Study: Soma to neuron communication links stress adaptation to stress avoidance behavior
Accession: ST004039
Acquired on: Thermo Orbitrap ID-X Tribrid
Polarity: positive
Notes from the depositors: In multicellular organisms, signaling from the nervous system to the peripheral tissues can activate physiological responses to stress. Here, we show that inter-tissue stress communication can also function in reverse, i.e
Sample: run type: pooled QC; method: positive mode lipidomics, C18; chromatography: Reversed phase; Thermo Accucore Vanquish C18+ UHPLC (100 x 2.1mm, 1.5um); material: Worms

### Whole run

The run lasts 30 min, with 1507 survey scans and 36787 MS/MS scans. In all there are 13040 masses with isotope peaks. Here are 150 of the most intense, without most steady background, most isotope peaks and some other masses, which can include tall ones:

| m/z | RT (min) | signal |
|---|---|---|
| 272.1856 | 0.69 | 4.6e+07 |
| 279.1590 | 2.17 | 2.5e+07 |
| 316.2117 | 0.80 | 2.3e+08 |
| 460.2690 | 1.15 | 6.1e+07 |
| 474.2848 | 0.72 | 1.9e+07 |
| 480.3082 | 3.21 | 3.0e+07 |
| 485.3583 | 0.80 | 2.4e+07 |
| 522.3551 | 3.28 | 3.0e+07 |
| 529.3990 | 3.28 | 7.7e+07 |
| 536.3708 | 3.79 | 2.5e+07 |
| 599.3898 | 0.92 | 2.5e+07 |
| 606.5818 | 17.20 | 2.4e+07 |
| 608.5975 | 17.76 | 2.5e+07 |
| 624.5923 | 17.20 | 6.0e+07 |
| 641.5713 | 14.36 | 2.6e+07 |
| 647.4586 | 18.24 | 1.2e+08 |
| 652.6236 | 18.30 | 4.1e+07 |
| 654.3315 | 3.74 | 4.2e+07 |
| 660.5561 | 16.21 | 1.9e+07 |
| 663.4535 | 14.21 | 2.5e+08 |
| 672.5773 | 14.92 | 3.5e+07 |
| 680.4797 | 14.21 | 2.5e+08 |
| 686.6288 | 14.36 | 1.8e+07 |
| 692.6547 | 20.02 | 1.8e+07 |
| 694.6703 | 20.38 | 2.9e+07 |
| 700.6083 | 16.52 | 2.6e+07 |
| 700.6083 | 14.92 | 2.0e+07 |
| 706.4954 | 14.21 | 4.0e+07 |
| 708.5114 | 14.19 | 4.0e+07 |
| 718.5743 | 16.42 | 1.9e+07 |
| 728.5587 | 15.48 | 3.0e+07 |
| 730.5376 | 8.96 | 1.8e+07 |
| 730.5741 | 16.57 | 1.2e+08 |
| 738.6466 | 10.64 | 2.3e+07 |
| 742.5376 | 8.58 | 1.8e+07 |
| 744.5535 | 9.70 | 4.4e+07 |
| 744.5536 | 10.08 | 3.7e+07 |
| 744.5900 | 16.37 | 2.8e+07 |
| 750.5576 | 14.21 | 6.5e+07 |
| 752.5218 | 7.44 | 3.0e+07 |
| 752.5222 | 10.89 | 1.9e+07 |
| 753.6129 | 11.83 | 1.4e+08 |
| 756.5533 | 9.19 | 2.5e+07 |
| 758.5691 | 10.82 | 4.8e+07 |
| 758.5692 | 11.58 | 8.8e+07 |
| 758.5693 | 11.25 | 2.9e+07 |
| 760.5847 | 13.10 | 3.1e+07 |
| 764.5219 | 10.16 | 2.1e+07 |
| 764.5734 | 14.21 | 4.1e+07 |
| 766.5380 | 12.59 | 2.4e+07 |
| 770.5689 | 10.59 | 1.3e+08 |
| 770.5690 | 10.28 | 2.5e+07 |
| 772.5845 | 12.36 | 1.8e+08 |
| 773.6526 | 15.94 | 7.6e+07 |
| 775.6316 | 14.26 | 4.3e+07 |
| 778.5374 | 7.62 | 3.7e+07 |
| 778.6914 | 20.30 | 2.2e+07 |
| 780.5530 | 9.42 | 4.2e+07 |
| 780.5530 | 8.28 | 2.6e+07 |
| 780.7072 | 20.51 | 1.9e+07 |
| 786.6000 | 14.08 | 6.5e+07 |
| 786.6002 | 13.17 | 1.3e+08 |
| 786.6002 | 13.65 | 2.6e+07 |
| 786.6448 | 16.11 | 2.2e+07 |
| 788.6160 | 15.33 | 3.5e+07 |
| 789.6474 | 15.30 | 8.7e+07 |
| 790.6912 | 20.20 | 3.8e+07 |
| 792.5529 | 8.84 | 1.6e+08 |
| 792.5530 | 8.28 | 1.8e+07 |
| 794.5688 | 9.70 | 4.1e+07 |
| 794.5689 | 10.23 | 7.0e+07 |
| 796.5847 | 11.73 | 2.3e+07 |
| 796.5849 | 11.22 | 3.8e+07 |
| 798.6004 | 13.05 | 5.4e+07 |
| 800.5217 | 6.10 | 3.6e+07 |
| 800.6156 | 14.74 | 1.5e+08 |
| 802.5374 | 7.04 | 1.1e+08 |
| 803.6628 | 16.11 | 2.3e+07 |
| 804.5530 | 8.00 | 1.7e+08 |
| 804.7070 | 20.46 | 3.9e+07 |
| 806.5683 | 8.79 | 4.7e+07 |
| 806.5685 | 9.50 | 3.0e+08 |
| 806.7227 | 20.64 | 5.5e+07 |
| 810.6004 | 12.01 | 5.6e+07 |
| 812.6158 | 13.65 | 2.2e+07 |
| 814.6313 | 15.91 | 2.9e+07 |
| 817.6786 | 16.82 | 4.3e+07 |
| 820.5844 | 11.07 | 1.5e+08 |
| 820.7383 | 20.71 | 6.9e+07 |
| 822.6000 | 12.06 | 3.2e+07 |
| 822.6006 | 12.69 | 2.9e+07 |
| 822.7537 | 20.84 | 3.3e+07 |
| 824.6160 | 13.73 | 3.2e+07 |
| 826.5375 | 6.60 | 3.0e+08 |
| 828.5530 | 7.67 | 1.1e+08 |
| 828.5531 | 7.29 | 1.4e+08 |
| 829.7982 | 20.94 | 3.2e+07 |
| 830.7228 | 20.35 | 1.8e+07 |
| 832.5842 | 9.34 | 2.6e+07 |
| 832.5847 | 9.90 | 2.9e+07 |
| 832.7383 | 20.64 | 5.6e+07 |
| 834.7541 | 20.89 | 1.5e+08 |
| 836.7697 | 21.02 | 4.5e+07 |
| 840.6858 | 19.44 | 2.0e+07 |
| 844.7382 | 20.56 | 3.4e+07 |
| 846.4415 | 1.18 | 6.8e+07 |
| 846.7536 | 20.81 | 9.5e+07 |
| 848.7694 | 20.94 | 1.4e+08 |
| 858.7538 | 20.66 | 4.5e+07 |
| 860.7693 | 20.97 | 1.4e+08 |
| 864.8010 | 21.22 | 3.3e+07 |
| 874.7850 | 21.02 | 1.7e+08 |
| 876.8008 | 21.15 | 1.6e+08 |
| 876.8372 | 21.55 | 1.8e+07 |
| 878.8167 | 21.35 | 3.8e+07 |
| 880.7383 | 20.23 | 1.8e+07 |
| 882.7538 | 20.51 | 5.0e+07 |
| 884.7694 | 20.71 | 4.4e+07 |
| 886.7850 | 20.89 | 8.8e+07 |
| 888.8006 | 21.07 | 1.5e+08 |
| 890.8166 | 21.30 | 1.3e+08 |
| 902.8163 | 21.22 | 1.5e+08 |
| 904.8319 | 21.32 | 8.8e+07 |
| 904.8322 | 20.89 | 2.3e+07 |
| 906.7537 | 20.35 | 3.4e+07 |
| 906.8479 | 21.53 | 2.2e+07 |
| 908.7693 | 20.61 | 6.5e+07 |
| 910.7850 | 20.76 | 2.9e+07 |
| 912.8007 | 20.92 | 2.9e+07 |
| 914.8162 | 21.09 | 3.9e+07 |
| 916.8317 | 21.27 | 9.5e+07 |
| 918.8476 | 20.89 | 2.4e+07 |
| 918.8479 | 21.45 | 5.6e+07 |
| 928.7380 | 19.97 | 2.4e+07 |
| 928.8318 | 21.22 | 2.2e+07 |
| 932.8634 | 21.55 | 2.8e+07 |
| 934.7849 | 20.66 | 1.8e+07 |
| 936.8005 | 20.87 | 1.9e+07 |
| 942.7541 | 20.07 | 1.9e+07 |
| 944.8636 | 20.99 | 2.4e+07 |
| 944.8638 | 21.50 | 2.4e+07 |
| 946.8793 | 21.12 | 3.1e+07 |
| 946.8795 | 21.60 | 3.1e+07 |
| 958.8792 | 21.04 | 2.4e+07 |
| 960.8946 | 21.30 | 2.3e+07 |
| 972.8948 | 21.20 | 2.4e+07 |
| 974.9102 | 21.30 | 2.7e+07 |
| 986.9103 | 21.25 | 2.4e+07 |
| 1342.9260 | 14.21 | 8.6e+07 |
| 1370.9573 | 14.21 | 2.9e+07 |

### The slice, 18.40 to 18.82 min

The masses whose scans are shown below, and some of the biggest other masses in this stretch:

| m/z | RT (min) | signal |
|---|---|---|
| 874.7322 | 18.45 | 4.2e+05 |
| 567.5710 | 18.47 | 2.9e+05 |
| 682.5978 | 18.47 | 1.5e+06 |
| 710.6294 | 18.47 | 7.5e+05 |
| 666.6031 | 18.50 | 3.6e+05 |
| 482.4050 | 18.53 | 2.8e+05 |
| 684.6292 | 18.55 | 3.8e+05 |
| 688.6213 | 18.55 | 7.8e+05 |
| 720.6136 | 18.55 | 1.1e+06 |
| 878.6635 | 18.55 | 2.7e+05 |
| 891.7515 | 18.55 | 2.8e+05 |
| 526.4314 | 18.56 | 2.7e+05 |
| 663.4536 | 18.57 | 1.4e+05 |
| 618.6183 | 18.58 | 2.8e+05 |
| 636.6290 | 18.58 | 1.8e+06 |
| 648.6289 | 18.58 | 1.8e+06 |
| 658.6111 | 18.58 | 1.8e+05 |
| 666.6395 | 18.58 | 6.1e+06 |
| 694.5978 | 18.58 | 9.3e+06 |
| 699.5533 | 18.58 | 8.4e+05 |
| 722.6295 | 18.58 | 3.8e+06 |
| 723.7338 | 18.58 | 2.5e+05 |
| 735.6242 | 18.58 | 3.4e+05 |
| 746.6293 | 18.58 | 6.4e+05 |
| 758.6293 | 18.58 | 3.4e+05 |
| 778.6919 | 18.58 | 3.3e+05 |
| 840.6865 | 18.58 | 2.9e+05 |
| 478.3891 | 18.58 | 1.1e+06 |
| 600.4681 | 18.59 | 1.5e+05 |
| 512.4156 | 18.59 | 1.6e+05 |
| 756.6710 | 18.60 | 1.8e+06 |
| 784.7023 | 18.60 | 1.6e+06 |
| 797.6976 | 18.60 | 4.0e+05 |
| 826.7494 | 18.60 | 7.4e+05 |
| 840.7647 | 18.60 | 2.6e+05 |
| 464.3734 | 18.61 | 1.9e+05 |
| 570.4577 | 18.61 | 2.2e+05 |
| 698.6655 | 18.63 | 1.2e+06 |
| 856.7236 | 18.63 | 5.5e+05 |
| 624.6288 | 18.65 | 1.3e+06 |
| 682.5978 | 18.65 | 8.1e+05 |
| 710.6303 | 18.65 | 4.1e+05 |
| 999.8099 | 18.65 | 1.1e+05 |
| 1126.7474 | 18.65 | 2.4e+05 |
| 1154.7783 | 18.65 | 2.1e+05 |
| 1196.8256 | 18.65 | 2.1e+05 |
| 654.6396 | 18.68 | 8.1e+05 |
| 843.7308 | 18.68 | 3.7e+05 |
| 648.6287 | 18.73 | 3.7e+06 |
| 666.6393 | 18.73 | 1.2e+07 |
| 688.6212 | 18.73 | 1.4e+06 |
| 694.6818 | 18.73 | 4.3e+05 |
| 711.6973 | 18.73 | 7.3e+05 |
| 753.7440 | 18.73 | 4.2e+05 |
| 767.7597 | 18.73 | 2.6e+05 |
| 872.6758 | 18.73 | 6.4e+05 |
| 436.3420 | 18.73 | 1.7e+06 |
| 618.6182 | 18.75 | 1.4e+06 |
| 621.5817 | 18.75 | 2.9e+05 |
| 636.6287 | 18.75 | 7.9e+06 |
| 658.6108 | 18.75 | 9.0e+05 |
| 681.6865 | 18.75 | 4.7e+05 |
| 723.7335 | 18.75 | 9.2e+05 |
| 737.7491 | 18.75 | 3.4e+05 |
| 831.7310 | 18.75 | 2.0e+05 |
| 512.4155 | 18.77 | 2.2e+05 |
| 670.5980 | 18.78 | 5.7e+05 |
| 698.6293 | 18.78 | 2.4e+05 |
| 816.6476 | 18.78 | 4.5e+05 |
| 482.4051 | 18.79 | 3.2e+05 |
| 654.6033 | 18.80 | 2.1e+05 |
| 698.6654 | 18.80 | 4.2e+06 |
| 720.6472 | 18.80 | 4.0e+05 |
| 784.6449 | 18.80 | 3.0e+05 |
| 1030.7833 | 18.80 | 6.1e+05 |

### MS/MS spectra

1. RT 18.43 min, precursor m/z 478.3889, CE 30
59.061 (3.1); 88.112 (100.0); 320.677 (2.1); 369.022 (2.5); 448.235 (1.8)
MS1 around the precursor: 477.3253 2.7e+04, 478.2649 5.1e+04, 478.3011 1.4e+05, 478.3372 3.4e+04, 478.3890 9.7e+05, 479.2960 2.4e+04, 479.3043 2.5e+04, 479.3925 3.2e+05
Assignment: The ion is C29H52NO4+. Likely class: Steroids and steroid derivatives.
Assigned peaks: 88.112 = C5H14N+

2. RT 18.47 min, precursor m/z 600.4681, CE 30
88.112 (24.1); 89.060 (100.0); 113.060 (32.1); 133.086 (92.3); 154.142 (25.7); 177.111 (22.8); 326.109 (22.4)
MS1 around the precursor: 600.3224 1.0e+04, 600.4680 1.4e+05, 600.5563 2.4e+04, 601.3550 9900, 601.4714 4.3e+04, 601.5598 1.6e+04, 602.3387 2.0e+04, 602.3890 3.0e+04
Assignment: The ion is C30H66NO10+. Likely class: Organooxygen compounds.
Assigned peaks: 177.111 = C8H17O4+; 133.086 = C6H13O3+; 113.060 = C6H9O2+; 89.060 = C4H9O2+

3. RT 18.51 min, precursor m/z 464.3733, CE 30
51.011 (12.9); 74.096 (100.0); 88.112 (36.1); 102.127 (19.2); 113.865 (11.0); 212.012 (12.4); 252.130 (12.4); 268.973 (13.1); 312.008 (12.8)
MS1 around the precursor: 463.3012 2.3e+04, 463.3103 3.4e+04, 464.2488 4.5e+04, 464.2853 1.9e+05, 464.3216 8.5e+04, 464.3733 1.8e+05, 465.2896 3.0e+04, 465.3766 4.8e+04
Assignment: The ion is C28H50NO4+.
Assigned peaks: 102.127 = C6H16N+; 88.112 = C5H14N+; 74.096 = C4H12N+; 51.011 = C3HN+•

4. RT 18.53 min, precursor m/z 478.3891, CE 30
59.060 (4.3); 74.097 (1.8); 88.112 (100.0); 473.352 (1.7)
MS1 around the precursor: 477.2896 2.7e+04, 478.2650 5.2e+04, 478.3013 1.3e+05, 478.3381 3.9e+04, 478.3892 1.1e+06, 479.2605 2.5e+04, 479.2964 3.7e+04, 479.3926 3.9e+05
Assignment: The ion is C29H52NO4+. Likely class: Steroids and steroid derivatives.
Assigned peaks: 88.112 = C5H14N+

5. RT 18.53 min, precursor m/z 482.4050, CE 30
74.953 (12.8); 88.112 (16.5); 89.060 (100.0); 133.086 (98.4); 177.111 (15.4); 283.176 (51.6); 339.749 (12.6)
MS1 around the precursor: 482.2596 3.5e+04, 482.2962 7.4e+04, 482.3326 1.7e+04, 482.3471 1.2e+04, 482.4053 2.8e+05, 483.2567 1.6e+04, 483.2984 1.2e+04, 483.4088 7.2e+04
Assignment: C25H56NO7+; most likely C25H52O7 as [M+NH4]+. No structure assigned. Likely class: Organooxygen compounds.
Assigned peaks: 283.176 = C12H27O7+ (C13H29N lost)
Ranked candidates for C25H52O7 [M+NH4]+: 28% CCCCCCCCCCCCCOCCOCCOCCOCCOCCOCCO; 6% CCCCCCCCCCCC(C)OCCOCCOCCOCCOCCOCCO (in silico); 66% other

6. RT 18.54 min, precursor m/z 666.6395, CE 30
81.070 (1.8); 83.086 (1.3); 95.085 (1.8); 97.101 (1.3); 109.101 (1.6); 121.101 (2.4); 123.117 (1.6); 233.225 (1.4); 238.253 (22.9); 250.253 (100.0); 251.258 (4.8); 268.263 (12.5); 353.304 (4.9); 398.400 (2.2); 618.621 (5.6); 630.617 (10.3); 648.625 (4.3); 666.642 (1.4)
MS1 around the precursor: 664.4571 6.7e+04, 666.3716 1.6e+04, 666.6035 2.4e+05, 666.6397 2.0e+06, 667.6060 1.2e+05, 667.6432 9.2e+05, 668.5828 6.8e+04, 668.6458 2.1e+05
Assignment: The ion is C42H84NO4+. Likely class: Sphingolipids.
Assigned peaks: 666.642 = C42H84NO4+ (precursor); 630.617 = C42H80NO2+ (2 H2O lost); 353.304 = C22H41O3+; 268.263 = C17H34NO+; 250.253 = C17H32N+; 238.253 = C16H32N+

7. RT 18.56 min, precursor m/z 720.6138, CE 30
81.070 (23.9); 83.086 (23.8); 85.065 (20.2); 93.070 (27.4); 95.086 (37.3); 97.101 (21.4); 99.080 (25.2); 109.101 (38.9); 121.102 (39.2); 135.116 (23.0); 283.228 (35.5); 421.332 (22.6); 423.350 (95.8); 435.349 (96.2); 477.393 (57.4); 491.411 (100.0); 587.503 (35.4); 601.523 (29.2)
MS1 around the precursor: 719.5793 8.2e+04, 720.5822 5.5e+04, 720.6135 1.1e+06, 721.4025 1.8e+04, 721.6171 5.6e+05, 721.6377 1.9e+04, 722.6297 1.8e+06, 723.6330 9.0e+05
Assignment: Lipid: TG 41:3 (C44H78O6, [M+NH4]+).
Assigned peaks: 587.503 = C38H67O4+ (C6H15NO2 lost); 477.393 = C30H53O4+; 135.116 = C10H15+; 121.102 = C9H13+; 109.101 = C8H13+; 99.080 = C6H11O+; 97.101 = C7H13+; 95.086 = C7H11+; 93.070 = C7H9+; 85.065 = C5H9O+; 83.086 = C6H11+; 81.070 = C6H9+

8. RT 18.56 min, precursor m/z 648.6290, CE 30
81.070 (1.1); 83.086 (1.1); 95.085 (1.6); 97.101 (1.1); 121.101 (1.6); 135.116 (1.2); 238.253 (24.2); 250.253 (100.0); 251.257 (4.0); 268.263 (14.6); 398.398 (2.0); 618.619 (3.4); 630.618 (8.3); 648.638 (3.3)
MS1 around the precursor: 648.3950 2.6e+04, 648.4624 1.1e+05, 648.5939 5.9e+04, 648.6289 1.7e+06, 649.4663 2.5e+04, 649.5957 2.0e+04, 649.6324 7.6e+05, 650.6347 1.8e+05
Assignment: Elutes with scan 6, and the two masses fit one molecule, C42H83NO4, as [M+H]+ there and [M+H-H2O]+ here. So this ion is probably C42H82NO3+.
Assigned peaks: 630.618 = C42H80NO2+ (H2O lost); 268.263 = C17H34NO+; 250.253 = C17H32N+; 238.253 = C16H32N+

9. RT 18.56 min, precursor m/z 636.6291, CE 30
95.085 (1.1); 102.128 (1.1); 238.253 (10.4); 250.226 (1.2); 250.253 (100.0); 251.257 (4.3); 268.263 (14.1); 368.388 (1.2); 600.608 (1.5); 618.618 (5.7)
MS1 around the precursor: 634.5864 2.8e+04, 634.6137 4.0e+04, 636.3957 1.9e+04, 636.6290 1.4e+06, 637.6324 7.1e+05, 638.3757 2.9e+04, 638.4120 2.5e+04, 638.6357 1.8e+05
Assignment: C41H82NO3+; most likely C41H81NO3 as [M+H]+. No structure assigned. Likely class: Sphingolipids.
Assigned peaks: 618.618 = C41H80NO2+ (H2O lost); 268.263 = C17H34NO+; 250.253 = C17H32N+; 238.253 = C16H32N+

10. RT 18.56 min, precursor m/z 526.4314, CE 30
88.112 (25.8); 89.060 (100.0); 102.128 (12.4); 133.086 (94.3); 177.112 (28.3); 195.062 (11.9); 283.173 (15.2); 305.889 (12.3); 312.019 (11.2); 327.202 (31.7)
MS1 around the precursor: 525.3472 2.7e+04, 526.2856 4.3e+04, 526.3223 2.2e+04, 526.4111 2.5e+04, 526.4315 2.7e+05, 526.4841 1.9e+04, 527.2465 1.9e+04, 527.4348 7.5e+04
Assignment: The ion is C27H60NO8+. Likely class: Organooxygen compounds.

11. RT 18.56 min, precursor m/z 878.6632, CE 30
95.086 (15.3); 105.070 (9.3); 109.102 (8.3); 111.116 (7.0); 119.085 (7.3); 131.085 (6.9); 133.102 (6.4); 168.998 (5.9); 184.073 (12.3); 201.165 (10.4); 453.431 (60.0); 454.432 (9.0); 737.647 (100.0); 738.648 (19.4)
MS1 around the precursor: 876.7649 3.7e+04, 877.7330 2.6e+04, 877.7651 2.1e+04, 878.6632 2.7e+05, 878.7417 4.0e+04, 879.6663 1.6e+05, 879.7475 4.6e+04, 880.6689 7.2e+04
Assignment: The ion is C51H93NO8P+.

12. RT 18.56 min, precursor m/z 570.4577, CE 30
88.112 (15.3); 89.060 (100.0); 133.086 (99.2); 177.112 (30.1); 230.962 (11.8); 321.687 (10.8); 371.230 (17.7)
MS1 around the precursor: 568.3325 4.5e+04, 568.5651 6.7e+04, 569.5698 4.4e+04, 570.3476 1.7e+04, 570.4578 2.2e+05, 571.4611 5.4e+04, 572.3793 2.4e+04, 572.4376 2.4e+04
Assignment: C29H64NO9+; most likely C29H60O9 as [M+NH4]+. No structure assigned. Likely class: Organooxygen compounds.
Assigned peaks: 177.112 = C8H17O4+; 133.086 = C6H13O3+; 89.060 = C4H9O2+
Ranked candidates for C29H60O9 [M+NH4]+: 26% CCCCCCCCCCCC(C)OCCOCCOCCOCCOCCOCCOCCOCCO; 14% CCCCCCCCCCCCCOCCOCCOCCOCCOCCOCCOCCOCCO; 4% CCCCCCCCCCC(CC)OCCOCCOCCOCCOCCOCCOCCOCCO (in silico); 3% CCCCCCC(CCCCCC)OCCOCCOCCOCCOCCOCCOCCOCCO (in silico); 53% other

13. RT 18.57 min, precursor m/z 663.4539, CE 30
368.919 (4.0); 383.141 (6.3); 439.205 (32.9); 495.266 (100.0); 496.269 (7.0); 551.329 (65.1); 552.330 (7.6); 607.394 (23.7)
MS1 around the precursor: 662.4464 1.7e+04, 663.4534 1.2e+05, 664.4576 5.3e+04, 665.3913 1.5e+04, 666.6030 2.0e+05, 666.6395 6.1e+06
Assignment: Level 2: Tris(2,4-di-tert-butylphenyl)phosphate | C42H63O4P | [M+H]+ | CC(C)(C)c1ccc(OP(=O)(Oc2ccc(C(C)(C)C)cc2C(C)(C)C)Oc2ccc(C(C)(C)C)cc2C(C)(C)C)c(C(C)(C)C)c1 Stereochemistry is not determined. (Organic acids and derivatives > Organic phosphoric acids and derivatives).
Assigned peaks: 551.329 = C34H48O4P+ (C8H16 lost); 495.266 = C30H40O4P+ (C12H24 lost)

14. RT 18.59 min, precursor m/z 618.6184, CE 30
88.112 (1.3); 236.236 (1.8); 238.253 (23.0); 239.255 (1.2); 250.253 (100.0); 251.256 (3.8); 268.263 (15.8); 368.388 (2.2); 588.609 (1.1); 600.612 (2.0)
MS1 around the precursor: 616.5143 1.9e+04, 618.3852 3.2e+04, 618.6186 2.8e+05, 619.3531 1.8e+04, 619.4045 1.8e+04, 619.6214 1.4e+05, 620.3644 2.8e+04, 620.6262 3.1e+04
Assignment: Comes out with scan 9, and the two masses fit one molecule, C41H81NO3, as [M+H]+ there and [M+H-H2O]+ here. That would make the ion C41H80NO2+.
Assigned peaks: 268.263 = C17H34NO+; 250.253 = C17H32N+; 238.253 = C16H32N+

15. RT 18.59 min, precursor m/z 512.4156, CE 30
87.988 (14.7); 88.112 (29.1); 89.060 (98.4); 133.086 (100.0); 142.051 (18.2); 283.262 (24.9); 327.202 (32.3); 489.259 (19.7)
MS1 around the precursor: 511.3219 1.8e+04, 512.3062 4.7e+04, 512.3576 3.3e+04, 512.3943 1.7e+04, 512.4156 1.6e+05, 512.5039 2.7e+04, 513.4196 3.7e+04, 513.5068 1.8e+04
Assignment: The ion is C26H58NO8+. Likely class: Organooxygen compounds.
Assigned peaks: 133.086 = C6H13O3+; 89.060 = C4H9O2+

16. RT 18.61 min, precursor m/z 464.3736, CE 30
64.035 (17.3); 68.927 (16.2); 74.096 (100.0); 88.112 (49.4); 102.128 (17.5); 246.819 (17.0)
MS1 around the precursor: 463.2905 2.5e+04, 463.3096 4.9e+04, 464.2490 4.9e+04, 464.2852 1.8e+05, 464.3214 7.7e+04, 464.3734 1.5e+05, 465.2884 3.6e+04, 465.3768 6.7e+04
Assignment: The ion is C28H50NO4+.
Assigned peaks: 102.128 = C6H16N+; 88.112 = C5H14N+; 74.096 = C4H12N+

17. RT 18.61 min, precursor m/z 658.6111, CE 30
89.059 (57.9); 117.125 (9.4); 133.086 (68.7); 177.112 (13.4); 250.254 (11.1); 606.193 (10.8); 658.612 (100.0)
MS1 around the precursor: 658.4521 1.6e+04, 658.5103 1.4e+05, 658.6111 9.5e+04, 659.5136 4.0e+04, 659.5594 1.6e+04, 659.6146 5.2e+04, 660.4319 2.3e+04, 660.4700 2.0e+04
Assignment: Comes out with scan 9, and the two masses fit one molecule, C41H81NO3, as [M+H]+ there and [M+Na]+ here. Tentatively the lipid Cer 41:1;O2 (C41H81NO3, [M+Na]+). The spectrum may be mixed.

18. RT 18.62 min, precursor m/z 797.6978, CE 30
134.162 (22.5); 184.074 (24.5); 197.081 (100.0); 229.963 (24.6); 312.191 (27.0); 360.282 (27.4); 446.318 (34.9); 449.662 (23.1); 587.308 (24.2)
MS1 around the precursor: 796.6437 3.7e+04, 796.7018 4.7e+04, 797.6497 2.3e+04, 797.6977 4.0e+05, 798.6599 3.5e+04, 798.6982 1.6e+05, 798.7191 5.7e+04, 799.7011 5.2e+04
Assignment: Tentative composition C47H93N2O7+. This ion alone may not settle the call.

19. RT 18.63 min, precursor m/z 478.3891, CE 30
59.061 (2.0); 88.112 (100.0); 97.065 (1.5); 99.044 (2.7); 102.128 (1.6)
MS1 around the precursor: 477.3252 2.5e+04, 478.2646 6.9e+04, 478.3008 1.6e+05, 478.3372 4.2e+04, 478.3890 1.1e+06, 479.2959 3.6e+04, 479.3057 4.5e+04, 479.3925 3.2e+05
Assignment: The ion is C29H52NO4+.
Assigned peaks: 88.112 = C5H14N+

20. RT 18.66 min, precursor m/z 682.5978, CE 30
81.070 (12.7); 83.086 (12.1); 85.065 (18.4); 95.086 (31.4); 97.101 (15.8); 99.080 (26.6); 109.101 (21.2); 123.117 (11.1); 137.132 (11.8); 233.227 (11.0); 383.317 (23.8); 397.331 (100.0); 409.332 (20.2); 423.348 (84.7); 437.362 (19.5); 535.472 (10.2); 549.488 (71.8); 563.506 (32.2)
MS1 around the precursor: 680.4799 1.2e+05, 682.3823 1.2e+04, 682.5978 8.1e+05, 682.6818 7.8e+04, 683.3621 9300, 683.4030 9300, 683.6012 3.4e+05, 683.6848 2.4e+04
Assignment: The ion is C41H80NO6+. Likely class: Glycerolipids.
Assigned peaks: 563.506 = C39H65NO+•; 549.488 = C35H65O4+ (C6H15NO2 lost); 535.472 = C34H63O4+ (C7H17NO2 lost); 437.362 = C27H49O4+; 409.332 = C25H45O4+; 397.331 = C24H45O4+; 137.132 = C10H17+; 123.117 = C9H15+; 109.101 = C8H13+; 99.080 = C6H11O+; 97.101 = C7H13+; 95.086 = C7H11+; 85.065 = C5H9O+; 83.086 = C6H11+; 81.070 = C6H9+

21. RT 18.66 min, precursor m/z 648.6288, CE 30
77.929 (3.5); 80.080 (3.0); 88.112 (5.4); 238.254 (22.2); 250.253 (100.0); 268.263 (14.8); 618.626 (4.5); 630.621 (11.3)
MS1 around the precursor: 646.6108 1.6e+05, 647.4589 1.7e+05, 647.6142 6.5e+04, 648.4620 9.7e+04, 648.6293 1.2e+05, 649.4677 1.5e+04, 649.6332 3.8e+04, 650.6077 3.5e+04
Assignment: C42H82NO3+; most likely C42H81NO3 as [M+H]+. No structure assigned. Likely class: Sphingolipids.
Assigned peaks: 268.263 = C17H34NO+; 250.253 = C17H32N+; 88.112 = C5H14N+

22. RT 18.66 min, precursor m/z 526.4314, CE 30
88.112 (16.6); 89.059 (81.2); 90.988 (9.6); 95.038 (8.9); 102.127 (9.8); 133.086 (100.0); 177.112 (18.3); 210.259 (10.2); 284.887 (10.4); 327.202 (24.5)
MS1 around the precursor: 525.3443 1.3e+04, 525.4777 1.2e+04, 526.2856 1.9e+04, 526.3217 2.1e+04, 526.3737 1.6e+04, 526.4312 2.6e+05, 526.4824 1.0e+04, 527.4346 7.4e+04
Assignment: C27H60NO8+; most likely C27H56O8 as [M+NH4]+. No structure assigned. Likely class: Organooxygen compounds.
Ranked candidates for C27H56O8 [M+NH4]+: 19% CCCCCCCCCCCCCOCCOCCOCCOCCOCCOCCOCCO; 10% CCCCCCCCCCCC(C)OCCOCCOCCOCCOCCOCCOCCO (in silico); 71% other

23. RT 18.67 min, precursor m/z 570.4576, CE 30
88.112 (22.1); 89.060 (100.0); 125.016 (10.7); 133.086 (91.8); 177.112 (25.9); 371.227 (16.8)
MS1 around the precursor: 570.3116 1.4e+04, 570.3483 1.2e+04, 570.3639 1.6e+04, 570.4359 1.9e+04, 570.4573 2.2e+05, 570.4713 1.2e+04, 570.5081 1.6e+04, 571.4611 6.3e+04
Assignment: The ion is C29H64NO9+. Likely class: Organooxygen compounds.
Assigned peaks: 371.227 = C16H35O9+ (C13H29N lost); 177.112 = C8H17O4+; 133.086 = C6H13O3+; 89.060 = C4H9O2+

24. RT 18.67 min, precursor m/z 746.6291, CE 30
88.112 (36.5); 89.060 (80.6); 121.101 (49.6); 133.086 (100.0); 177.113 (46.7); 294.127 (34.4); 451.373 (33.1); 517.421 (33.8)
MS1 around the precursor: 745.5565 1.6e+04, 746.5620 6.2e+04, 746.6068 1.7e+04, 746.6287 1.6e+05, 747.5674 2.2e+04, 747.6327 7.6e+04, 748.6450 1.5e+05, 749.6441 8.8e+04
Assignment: The ion is C46H84NO6+. Likely class: Glycerolipids.
Assigned peaks: 121.101 = C9H13+

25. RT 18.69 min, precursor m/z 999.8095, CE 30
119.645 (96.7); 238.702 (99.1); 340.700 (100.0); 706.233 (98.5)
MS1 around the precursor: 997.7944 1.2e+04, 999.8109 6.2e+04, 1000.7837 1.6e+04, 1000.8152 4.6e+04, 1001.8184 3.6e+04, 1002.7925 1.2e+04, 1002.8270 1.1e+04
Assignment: Tentative composition C57H112N2O9P+. This ion alone may not settle the call. Much of the strong signal is not assigned to this ion.

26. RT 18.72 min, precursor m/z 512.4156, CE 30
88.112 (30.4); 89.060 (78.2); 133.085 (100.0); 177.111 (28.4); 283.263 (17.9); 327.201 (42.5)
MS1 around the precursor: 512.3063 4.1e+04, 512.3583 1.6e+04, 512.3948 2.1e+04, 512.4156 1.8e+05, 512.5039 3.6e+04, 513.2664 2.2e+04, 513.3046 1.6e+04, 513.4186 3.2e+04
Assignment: The ion is C26H58NO8+. Likely class: Organooxygen compounds.
Assigned peaks: 327.201 = C14H31O8+ (C12H27N lost); 177.111 = C8H17O4+; 133.085 = C6H13O3+; 89.060 = C4H9O2+

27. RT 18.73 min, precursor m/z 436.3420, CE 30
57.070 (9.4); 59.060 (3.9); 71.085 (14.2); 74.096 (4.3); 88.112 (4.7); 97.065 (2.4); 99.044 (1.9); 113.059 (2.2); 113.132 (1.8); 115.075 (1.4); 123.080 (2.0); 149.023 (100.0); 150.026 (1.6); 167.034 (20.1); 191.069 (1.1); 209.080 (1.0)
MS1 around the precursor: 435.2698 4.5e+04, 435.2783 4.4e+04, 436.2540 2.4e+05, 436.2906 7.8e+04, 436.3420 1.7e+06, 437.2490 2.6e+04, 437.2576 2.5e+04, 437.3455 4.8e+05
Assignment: C26H46NO4+; most likely C26H42O4 as [M+NH4]+. No structure assigned. Likely class: Benzene and substituted derivatives.
Assigned peaks: 167.034 = C8H7O4+; 149.023 = C8H5O3+; 71.085 = C5H11+; 57.070 = C4H9+

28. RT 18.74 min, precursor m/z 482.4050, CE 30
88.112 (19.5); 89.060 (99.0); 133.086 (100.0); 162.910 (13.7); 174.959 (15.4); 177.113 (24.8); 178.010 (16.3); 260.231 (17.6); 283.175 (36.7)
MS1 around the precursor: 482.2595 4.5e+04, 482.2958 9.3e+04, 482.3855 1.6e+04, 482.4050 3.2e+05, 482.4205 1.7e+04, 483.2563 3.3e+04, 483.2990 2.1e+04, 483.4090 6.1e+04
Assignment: C25H56NO7+; most likely C25H52O7 as [M+NH4]+. No structure assigned. Likely class: Organooxygen compounds.
Assigned peaks: 283.175 = C12H27O7+ (C13H29N lost)
Ranked candidates for C25H52O7 [M+NH4]+: 28% CCCCCCCCCCCCCOCCOCCOCCOCCOCCOCCO; 6% CCCCCCCCCCCC(C)OCCOCCOCCOCCOCCOCCO (in silico); 66% other

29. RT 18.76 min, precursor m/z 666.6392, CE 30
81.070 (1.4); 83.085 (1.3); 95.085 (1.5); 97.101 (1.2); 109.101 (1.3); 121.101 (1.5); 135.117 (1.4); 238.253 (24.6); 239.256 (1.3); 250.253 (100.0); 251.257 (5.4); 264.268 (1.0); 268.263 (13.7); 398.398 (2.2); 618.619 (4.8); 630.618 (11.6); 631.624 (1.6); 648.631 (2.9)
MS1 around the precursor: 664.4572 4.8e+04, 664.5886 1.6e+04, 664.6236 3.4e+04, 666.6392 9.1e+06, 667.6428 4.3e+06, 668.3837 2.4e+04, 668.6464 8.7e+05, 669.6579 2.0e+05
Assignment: Likely the lipid Cer 42:1;O3 (C42H83NO4, [M+H]+).
Assigned peaks: 630.618 = C42H80NO2+ (2 H2O lost); 618.619 = C41H80NO2+ (CH4O2 lost); 268.263 = C17H34NO+; 250.253 = C17H32N+; 238.253 = C16H32N+

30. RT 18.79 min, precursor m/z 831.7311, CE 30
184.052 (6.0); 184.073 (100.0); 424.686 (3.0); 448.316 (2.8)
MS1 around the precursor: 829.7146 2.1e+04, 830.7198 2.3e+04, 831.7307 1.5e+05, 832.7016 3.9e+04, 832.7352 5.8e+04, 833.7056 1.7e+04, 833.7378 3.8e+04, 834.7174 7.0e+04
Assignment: Likely the lipid SM 43:0;O2 (C48H99N2O6P, [M+H]+).
Assigned peaks: 184.073 = C5H15NO4P+

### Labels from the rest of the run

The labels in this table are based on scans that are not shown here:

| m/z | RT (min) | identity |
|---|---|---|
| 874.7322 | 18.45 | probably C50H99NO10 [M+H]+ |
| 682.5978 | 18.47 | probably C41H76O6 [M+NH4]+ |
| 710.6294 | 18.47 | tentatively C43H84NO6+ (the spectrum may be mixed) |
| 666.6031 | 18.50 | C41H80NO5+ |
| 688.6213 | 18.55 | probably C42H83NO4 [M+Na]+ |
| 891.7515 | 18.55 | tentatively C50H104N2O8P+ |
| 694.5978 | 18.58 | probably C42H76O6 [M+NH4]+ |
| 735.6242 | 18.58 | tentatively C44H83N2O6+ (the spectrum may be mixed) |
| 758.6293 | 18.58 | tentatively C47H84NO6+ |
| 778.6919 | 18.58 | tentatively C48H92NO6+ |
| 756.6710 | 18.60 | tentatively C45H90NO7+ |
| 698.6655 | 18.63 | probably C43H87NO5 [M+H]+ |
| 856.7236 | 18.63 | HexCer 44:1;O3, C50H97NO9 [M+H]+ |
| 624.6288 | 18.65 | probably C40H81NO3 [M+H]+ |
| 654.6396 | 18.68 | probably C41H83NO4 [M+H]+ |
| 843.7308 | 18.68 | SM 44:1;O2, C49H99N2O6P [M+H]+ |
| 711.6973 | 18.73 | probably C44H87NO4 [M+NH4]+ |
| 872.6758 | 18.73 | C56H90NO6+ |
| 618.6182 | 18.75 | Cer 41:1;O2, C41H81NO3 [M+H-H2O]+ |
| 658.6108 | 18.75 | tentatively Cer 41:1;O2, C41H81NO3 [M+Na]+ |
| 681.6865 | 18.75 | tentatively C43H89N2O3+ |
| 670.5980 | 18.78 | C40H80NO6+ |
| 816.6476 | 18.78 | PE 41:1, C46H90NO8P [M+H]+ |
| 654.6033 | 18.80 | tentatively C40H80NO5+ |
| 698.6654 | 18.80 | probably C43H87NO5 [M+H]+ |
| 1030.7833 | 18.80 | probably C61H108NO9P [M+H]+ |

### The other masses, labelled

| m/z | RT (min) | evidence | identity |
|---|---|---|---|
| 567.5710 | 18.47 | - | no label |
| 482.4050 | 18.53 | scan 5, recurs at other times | probably C25H52O7 [M+NH4]+ (perhaps background, or a peak's tail) |
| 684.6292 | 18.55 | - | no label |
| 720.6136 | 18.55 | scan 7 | TG 41:3, C44H78O6 [M+NH4]+ |
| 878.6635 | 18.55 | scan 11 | probably C51H93NO8P+ |
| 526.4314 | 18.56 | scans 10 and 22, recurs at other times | probably C27H56O8 [M+NH4]+ (perhaps background, or a peak's tail) |
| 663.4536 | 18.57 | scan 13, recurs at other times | putatively Tris(2,4-di-tert-butylphenyl)phosphate, C42H63O4P [M+H]+, usually a lab contaminant (perhaps background, or a peak's tail) |
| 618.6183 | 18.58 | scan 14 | C41H80NO2+ |
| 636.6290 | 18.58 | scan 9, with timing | probably [M+H]+ of the molecule that gives 658.6111 (tentatively Cer 41:1;O2) |
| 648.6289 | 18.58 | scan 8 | C42H82NO3+ |
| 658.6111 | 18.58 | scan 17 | tentatively Cer 41:1;O2, C41H81NO3 [M+Na]+ (the spectrum may be mixed) |
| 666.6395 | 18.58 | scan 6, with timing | probably [M+H]+ of the molecule that gives 688.6213 (C42H83NO4) |
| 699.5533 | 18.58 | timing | probably [M+Na]+ of the molecule that gives 694.5978 (C42H76O6) |
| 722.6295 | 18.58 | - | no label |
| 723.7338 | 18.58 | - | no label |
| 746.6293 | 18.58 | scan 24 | C46H84NO6+ |
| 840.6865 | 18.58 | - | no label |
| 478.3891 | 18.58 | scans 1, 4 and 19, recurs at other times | C29H52NO4+ (perhaps background, or a peak's tail) |
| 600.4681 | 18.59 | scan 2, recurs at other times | C30H66NO10+ (perhaps background, or a peak's tail) |
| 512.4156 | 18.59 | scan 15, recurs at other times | C26H58NO8+ (perhaps background, or a peak's tail) |
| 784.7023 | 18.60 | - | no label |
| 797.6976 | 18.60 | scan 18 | tentatively C47H93N2O7+ |
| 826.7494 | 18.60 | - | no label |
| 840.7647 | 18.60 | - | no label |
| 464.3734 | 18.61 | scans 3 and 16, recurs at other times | C28H50NO4+ (perhaps background, or a peak's tail) |
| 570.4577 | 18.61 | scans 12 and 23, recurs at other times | probably C29H60O9 [M+NH4]+ (perhaps background, or a peak's tail) |
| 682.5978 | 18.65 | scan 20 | C41H80NO6+ |
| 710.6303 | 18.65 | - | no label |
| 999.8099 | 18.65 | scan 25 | tentatively C57H112N2O9P+ (the spectrum may be mixed) |
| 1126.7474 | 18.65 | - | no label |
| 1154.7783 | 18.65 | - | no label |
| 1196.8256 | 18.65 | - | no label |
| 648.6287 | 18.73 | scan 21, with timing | probably [M+H-H2O]+ of the molecule that gives 666.6393 (likely Cer 42:1;O3) |
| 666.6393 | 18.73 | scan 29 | likely Cer 42:1;O3, C42H83NO4 [M+H]+ |
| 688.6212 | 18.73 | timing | probably [M+Na]+ of the molecule that gives 666.6393 (likely Cer 42:1;O3) |
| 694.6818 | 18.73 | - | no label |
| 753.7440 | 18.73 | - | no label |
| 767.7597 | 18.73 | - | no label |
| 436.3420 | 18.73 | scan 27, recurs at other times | probably C26H42O4 [M+NH4]+ (perhaps background, or a peak's tail) |
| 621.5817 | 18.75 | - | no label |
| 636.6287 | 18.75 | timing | probably [M+H]+ of the molecule that gives 618.6182 (Cer 41:1;O2) |
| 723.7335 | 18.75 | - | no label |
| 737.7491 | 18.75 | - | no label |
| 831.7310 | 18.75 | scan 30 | likely SM 43:0;O2, C48H99N2O6P [M+H]+ |
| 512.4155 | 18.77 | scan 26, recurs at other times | C26H58NO8+ (perhaps background, or a peak's tail) |
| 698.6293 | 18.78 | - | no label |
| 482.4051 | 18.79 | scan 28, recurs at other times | probably C25H52O7 [M+NH4]+ (perhaps background, or a peak's tail) |
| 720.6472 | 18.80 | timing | probably [M+Na]+ of the molecule that gives 698.6654 (C43H87NO5) |
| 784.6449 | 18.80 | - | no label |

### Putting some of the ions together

- At 18.55 min, 2 masses probably come from one molecule, C42H83NO4: 688.6213 [M+Na]+ and 666.6395 [M+H]+.
- At 18.58 min, 2 masses probably come from one molecule, tentatively Cer 41:1;O2 (C41H81NO3): 658.6111 [M+Na]+ and 636.6290 [M+H]+.
- At 18.58 min, 2 masses probably come from one molecule, C42H76O6: 694.5978 [M+NH4]+ and 699.5533 [M+Na]+.
- At 18.73 min, 3 masses probably come from one molecule, likely Cer 42:1;O3 (C42H83NO4): 666.6393 [M+H]+, 688.6212 [M+Na]+ and 648.6287 [M+H-H2O]+.
- At 18.75 min, 2 masses probably come from one molecule, Cer 41:1;O2 (C41H81NO3): 618.6182 [M+H-H2O]+ and 636.6287 [M+H]+.
- At 18.80 min, 2 masses probably come from one molecule, C43H87NO5: 698.6654 [M+H]+ and 720.6472 [M+Na]+.